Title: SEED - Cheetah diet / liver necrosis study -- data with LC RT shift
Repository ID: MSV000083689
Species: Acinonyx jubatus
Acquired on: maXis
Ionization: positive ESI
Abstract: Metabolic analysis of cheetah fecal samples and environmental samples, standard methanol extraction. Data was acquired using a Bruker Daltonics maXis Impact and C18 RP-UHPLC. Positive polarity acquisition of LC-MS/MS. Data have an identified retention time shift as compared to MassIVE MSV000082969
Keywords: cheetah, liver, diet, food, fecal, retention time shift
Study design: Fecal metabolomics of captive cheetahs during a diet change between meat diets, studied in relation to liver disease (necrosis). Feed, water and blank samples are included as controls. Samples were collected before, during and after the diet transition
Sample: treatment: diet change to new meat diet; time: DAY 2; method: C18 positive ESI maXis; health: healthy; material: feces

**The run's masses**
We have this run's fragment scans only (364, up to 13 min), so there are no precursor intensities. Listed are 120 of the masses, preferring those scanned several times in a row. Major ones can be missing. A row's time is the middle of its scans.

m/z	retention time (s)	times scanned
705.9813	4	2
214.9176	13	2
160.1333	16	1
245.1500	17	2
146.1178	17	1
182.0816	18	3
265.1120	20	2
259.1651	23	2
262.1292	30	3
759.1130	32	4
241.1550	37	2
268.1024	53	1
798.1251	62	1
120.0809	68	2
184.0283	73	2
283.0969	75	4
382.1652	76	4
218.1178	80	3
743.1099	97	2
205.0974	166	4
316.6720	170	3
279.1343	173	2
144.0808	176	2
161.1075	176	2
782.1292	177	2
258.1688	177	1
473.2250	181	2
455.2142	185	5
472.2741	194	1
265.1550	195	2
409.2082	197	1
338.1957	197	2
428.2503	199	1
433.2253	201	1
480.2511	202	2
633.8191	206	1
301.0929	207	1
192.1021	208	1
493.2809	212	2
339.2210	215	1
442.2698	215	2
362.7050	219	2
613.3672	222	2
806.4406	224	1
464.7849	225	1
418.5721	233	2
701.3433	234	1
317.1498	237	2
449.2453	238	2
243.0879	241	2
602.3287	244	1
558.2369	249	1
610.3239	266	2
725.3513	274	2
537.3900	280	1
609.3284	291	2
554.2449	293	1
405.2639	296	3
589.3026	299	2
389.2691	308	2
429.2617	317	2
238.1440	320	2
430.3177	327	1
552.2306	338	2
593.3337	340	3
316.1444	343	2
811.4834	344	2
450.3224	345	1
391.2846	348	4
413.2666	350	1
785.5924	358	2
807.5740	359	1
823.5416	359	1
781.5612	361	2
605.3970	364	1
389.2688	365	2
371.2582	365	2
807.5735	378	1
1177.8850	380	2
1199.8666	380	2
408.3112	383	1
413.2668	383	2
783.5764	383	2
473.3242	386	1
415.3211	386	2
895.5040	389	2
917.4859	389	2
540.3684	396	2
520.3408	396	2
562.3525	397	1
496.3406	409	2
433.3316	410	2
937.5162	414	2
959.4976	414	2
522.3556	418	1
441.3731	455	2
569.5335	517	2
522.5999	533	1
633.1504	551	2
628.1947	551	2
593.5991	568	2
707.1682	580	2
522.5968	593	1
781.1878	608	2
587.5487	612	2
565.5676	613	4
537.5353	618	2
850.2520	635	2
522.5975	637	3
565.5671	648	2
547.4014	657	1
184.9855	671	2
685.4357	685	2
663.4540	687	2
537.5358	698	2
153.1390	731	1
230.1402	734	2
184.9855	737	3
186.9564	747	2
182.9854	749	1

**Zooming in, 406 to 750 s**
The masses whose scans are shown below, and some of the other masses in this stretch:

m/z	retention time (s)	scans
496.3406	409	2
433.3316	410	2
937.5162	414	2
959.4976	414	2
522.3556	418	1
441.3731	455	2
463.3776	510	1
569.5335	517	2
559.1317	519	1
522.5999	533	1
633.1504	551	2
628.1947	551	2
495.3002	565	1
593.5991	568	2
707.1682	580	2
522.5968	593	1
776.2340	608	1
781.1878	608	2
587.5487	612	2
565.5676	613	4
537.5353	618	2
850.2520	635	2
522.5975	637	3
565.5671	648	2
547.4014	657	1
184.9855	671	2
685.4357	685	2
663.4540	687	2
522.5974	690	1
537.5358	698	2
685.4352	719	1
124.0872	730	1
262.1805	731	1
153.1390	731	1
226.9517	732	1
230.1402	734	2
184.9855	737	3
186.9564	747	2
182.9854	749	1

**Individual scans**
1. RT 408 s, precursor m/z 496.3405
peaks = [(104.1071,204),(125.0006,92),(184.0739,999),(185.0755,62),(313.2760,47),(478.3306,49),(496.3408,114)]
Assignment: Level 3: LPC 16:0 | C24H50NO7P | [M+H]+.
Assigned peaks: 104.1071 = C5H14NO+; 125.0006 = C2H6O4P+; 184.0739 = C5H15NO4P+; 478.3306 = C24H49NO6P+ (H2O lost); 496.3408 = precursor

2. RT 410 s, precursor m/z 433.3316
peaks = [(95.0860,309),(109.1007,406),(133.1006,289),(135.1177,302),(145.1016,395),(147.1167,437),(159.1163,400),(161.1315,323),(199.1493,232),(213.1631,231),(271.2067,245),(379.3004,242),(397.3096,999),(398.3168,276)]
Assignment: The ion is C27H45O4+. Confidence 1.00. Class: Steroids and steroid derivatives.
Assigned peaks: 95.0860 = C7H11+; 109.1007 = C8H13+; 133.1006 = C10H13+; 135.1177 = C10H15+; 145.1016 = C11H13+; 147.1167 = C11H15+; 159.1163 = C12H15+; 213.1631 = C16H21+; 271.2067 = C19H27O+; 379.3004 = C27H39O+ (3 H2O lost); 397.3096 = C27H41O2+ (2 H2O lost); 398.3168 = C27H42O2+•

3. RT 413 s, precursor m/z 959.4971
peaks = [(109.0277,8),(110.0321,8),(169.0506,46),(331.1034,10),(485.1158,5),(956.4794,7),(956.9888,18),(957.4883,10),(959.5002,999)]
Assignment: Ion C49H76NaO17+, likely [M+Na]+ of C49H76O17; structure open. This ion alone may not settle the call. Confidence 0.92.
Assigned peaks: 109.0277 = C6H5O2+; 169.0506 = C8H9O4+; 331.1034 = C14H19O9+; 959.5002 = precursor

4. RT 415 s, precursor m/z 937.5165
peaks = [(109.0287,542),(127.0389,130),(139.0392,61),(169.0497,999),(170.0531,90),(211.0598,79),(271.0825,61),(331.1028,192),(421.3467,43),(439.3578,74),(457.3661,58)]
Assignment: Elutes with scan 3, and the two masses fit one molecule, C49H76O17, as [M+Na]+ there and [M+H]+ here. That would make the ion C49H77O17+.
Assigned peaks: 109.0287 = C6H5O2+; 127.0389 = C6H7O3+; 139.0392 = C7H7O3+; 169.0497 = C8H9O4+; 211.0598 = C10H11O5+; 331.1028 = C14H19O9+; 421.3467 = C30H45O+; 439.3578 = C30H47O2+

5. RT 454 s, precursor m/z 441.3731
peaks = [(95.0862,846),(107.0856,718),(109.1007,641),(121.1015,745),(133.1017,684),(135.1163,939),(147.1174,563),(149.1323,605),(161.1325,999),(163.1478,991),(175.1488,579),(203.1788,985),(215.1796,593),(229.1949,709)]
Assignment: [M+H]+ of Soyaspongenol C (C30H48O2); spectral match. CC1(C)C=CC2(C)CCC3(C)C(=CCC4C5(C)CCC(O)C(C)(CO)C5CCC43C)C2C1 A positional isomer or stereoisomer could give the same spectrum. (Lipids and lipid-like molecules > Prenol lipids).
Assigned peaks: 95.0862 = C7H11+; 107.0856 = C8H11+; 109.1007 = C8H13+; 121.1015 = C9H13+; 133.1017 = C10H13+; 135.1163 = C10H15+; 147.1174 = C11H15+; 149.1323 = C11H17+; 161.1325 = C12H17+; 163.1478 = C12H19+; 175.1488 = C13H19+; 203.1788 = C15H23+; 215.1796 = C16H23+; 229.1949 = C17H25+

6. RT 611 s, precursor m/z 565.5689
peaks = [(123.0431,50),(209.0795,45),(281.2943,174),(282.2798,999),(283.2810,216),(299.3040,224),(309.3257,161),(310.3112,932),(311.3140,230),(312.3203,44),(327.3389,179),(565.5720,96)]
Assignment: Ion formula probably C36H73N2O2+. This spectrum alone may not be enough to confirm it. Confidence 0.67.
Chance of each structure for C36H72N2O2 [M+H]+: 10% N-[2-(hexadecanoylamino)ethyl]octadecanamide, CCCCCCCCCCCCCCCCCC(=O)NCCNC(=O)CCCCCCCCCCCCCCC; 4% CCCCCCCCCCCCCCCC(=O)NCCN(CC)C(=O)CCCCCCCCCCCCCCC (in silico); 86% not listed
Assigned peaks: 281.2943 = C18H37N2+; 282.2798 = C18H36NO+; 309.3257 = C20H41N2+; 310.3112 = C20H40NO+; 565.5720 = precursor

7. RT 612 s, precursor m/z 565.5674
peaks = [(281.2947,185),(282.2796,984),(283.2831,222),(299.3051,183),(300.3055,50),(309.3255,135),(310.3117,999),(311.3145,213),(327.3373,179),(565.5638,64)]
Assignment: [M+H]+ of C36H72N2O2; probably N-[2-(hexadecanoylamino)ethyl]octadecanamide, CCCCCCCCCCCCCCCCCC(=O)NCCNC(=O)CCCCCCCCCCCCCCC or a near isomer. Confidence 0.73. Class: Fatty Acyls.
Assigned peaks: 281.2947 = C18H37N2+; 282.2796 = C18H36NO+; 299.3051 = C18H39N2O+; 309.3255 = C20H41N2+; 310.3117 = C20H40NO+; 327.3373 = C20H43N2O+; 565.5638 = precursor

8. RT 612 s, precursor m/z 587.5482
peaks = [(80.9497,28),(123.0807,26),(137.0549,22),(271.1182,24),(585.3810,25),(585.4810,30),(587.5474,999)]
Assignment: Appears at about the same time as scan 7, and together they fit one molecule, C36H72N2O2, as [M+H]+ there and [M+Na]+ here. The ion is then C36H72N2NaO2+.

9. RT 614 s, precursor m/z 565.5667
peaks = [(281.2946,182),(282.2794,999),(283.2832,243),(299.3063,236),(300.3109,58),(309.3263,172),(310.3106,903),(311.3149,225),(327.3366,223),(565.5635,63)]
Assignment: [M+H]+ of C36H72N2O2; probably N-[2-(hexadecanoylamino)ethyl]octadecanamide, CCCCCCCCCCCCCCCCCC(=O)NCCNC(=O)CCCCCCCCCCCCCCC or a near isomer. Confidence 0.73. Class: Fatty Acyls.
Assigned peaks: 281.2946 = C18H37N2+; 282.2794 = C18H36NO+; 299.3063 = C18H39N2O+; 309.3263 = C20H41N2+; 310.3106 = C20H40NO+; 327.3366 = C20H43N2O+; 565.5635 = precursor

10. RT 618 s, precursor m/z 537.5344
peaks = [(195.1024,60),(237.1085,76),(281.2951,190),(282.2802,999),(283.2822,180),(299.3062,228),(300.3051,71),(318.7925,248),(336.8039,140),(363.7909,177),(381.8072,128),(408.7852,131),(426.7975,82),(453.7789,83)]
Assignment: Tentatively N-[2-(hexadecanoylamino)ethyl]hexadecanamide, CCCCCCCCCCCCCCCC(=O)NCCNC(=O)CCCCCCCCCCCCCCC or a related isomer (C34H68N2O2, [M+H]+). Confidence 0.65. Class: Fatty Acyls.
Assigned peaks: 281.2951 = C18H37N2+; 282.2802 = C18H36NO+; 299.3062 = C18H39N2O+

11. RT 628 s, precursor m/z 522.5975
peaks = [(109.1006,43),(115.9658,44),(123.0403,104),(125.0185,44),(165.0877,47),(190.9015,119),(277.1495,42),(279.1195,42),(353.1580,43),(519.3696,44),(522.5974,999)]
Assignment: Ion formula probably C36H76N+.

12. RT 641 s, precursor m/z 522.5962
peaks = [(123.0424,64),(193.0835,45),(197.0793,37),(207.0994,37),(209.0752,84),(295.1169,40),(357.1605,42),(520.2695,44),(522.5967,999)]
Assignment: Ion formula probably C36H76N+. This scan alone may not settle the call.

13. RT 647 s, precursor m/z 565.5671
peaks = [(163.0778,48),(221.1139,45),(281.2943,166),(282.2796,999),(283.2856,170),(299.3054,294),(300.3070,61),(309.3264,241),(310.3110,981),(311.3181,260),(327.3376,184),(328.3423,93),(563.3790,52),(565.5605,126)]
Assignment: [M+H]+ of C36H72N2O2; probably N-[2-(hexadecanoylamino)ethyl]octadecanamide, CCCCCCCCCCCCCCCCCC(=O)NCCNC(=O)CCCCCCCCCCCCCCC or a near isomer. Confidence 0.73. Class: Fatty Acyls.
Assigned peaks: 281.2943 = C18H37N2+; 282.2796 = C18H36NO+; 299.3054 = C18H39N2O+; 309.3264 = C20H41N2+; 310.3110 = C20H40NO+; 327.3376 = C20H43N2O+; 565.5605 = precursor

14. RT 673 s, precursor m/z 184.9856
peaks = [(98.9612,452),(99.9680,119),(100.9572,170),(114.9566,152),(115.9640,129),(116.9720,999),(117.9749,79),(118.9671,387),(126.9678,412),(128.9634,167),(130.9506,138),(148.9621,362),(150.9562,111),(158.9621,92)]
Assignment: Reads as inorganic or metal-containing ion. Confidence 0.80.

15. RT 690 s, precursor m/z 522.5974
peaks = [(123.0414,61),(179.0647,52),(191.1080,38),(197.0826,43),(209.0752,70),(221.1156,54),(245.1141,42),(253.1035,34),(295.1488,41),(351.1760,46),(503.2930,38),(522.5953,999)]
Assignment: Ion formula probably C36H76N+.

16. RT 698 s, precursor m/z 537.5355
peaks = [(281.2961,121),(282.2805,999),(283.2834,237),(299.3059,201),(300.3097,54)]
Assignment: The ion is C34H69N2O2+.

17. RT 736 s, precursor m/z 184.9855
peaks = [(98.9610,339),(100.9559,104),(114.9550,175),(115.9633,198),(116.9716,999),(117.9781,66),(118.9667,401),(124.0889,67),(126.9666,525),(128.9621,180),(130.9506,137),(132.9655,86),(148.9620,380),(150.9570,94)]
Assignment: Reads as inorganic or metal-containing ion. Confidence 0.80.

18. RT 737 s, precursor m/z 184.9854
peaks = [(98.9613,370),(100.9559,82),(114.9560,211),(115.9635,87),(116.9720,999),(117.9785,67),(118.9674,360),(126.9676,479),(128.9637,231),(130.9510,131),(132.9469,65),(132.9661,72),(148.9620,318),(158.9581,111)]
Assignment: Reads as inorganic or metal-containing ion. Confidence 0.80.

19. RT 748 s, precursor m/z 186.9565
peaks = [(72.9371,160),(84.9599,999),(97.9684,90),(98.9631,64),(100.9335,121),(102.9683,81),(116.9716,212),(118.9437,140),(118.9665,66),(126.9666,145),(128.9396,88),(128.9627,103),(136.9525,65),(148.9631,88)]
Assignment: Reads as inorganic or metal-containing ion. Confidence 0.80.

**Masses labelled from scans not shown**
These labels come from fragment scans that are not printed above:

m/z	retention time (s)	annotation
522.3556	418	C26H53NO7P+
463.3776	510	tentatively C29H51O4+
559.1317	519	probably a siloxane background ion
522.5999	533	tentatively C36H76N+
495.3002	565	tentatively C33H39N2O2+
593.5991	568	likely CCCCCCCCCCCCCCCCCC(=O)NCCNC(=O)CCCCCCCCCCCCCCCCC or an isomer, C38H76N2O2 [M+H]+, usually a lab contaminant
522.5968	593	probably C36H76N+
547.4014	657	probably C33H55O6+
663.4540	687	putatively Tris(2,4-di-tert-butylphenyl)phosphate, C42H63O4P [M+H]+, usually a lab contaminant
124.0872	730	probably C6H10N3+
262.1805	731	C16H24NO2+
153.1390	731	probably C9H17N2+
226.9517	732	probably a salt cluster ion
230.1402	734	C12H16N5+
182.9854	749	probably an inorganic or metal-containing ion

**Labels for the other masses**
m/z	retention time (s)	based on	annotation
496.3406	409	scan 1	LPC 16:0, C24H50NO7P [M+H]+
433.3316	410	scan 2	C27H45O4+
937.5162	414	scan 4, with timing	probably [M+H]+ of the molecule that gives 959.4976 (C49H76O17)
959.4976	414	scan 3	probably C49H76O17 [M+Na]+
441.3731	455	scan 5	putatively Soyaspongenol C, C30H48O2 [M+H]+
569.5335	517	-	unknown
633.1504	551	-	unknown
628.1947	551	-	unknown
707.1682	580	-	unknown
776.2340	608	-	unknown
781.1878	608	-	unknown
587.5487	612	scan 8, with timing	probably [M+Na]+ of the molecule that gives 565.5676 (likely N-[2-(hexadecanoylamino)ethyl]octadecanamide or an isomer), usually a lab contaminant
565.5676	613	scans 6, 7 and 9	likely N-[2-(hexadecanoylamino)ethyl]octadecanamide or an isomer, C36H72N2O2 [M+H]+, usually a lab contaminant
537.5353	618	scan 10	tentatively N-[2-(hexadecanoylamino)ethyl]hexadecanamide or an isomer, C34H68N2O2 [M+H]+, usually a lab contaminant
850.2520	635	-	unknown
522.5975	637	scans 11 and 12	tentatively C36H76N+
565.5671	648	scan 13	likely N-[2-(hexadecanoylamino)ethyl]octadecanamide or an isomer, C36H72N2O2 [M+H]+, usually a lab contaminant
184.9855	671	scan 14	probably an inorganic or metal-containing ion
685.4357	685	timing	probably [M+Na]+ of the molecule that gives 663.4540 (putatively Tris(2,4-di-tert-butylphenyl)phosphate), usually a lab contaminant
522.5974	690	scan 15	tentatively C36H76N+
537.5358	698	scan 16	probably C34H69N2O2+
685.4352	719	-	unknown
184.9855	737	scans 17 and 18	probably an inorganic or metal-containing ion
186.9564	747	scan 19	probably an inorganic or metal-containing ion

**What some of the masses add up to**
- At 414 s, 2 masses probably come from one molecule, C49H76O17: 959.4976 [M+Na]+ and 937.5162 [M+H]+.
- At 613 s, 2 masses probably come from one molecule, likely N-[2-(hexadecanoylamino)ethyl]octadecanamide or an isomer (C36H72N2O2), usually a lab contaminant: 565.5676 [M+H]+ and 587.5487 [M+Na]+.
- At 687 s, 2 masses probably come from one molecule, putatively Tris(2,4-di-tert-butylphenyl)phosphate (C42H63O4P), usually a lab contaminant: 663.4540 [M+H]+ and 685.4357 [M+Na]+.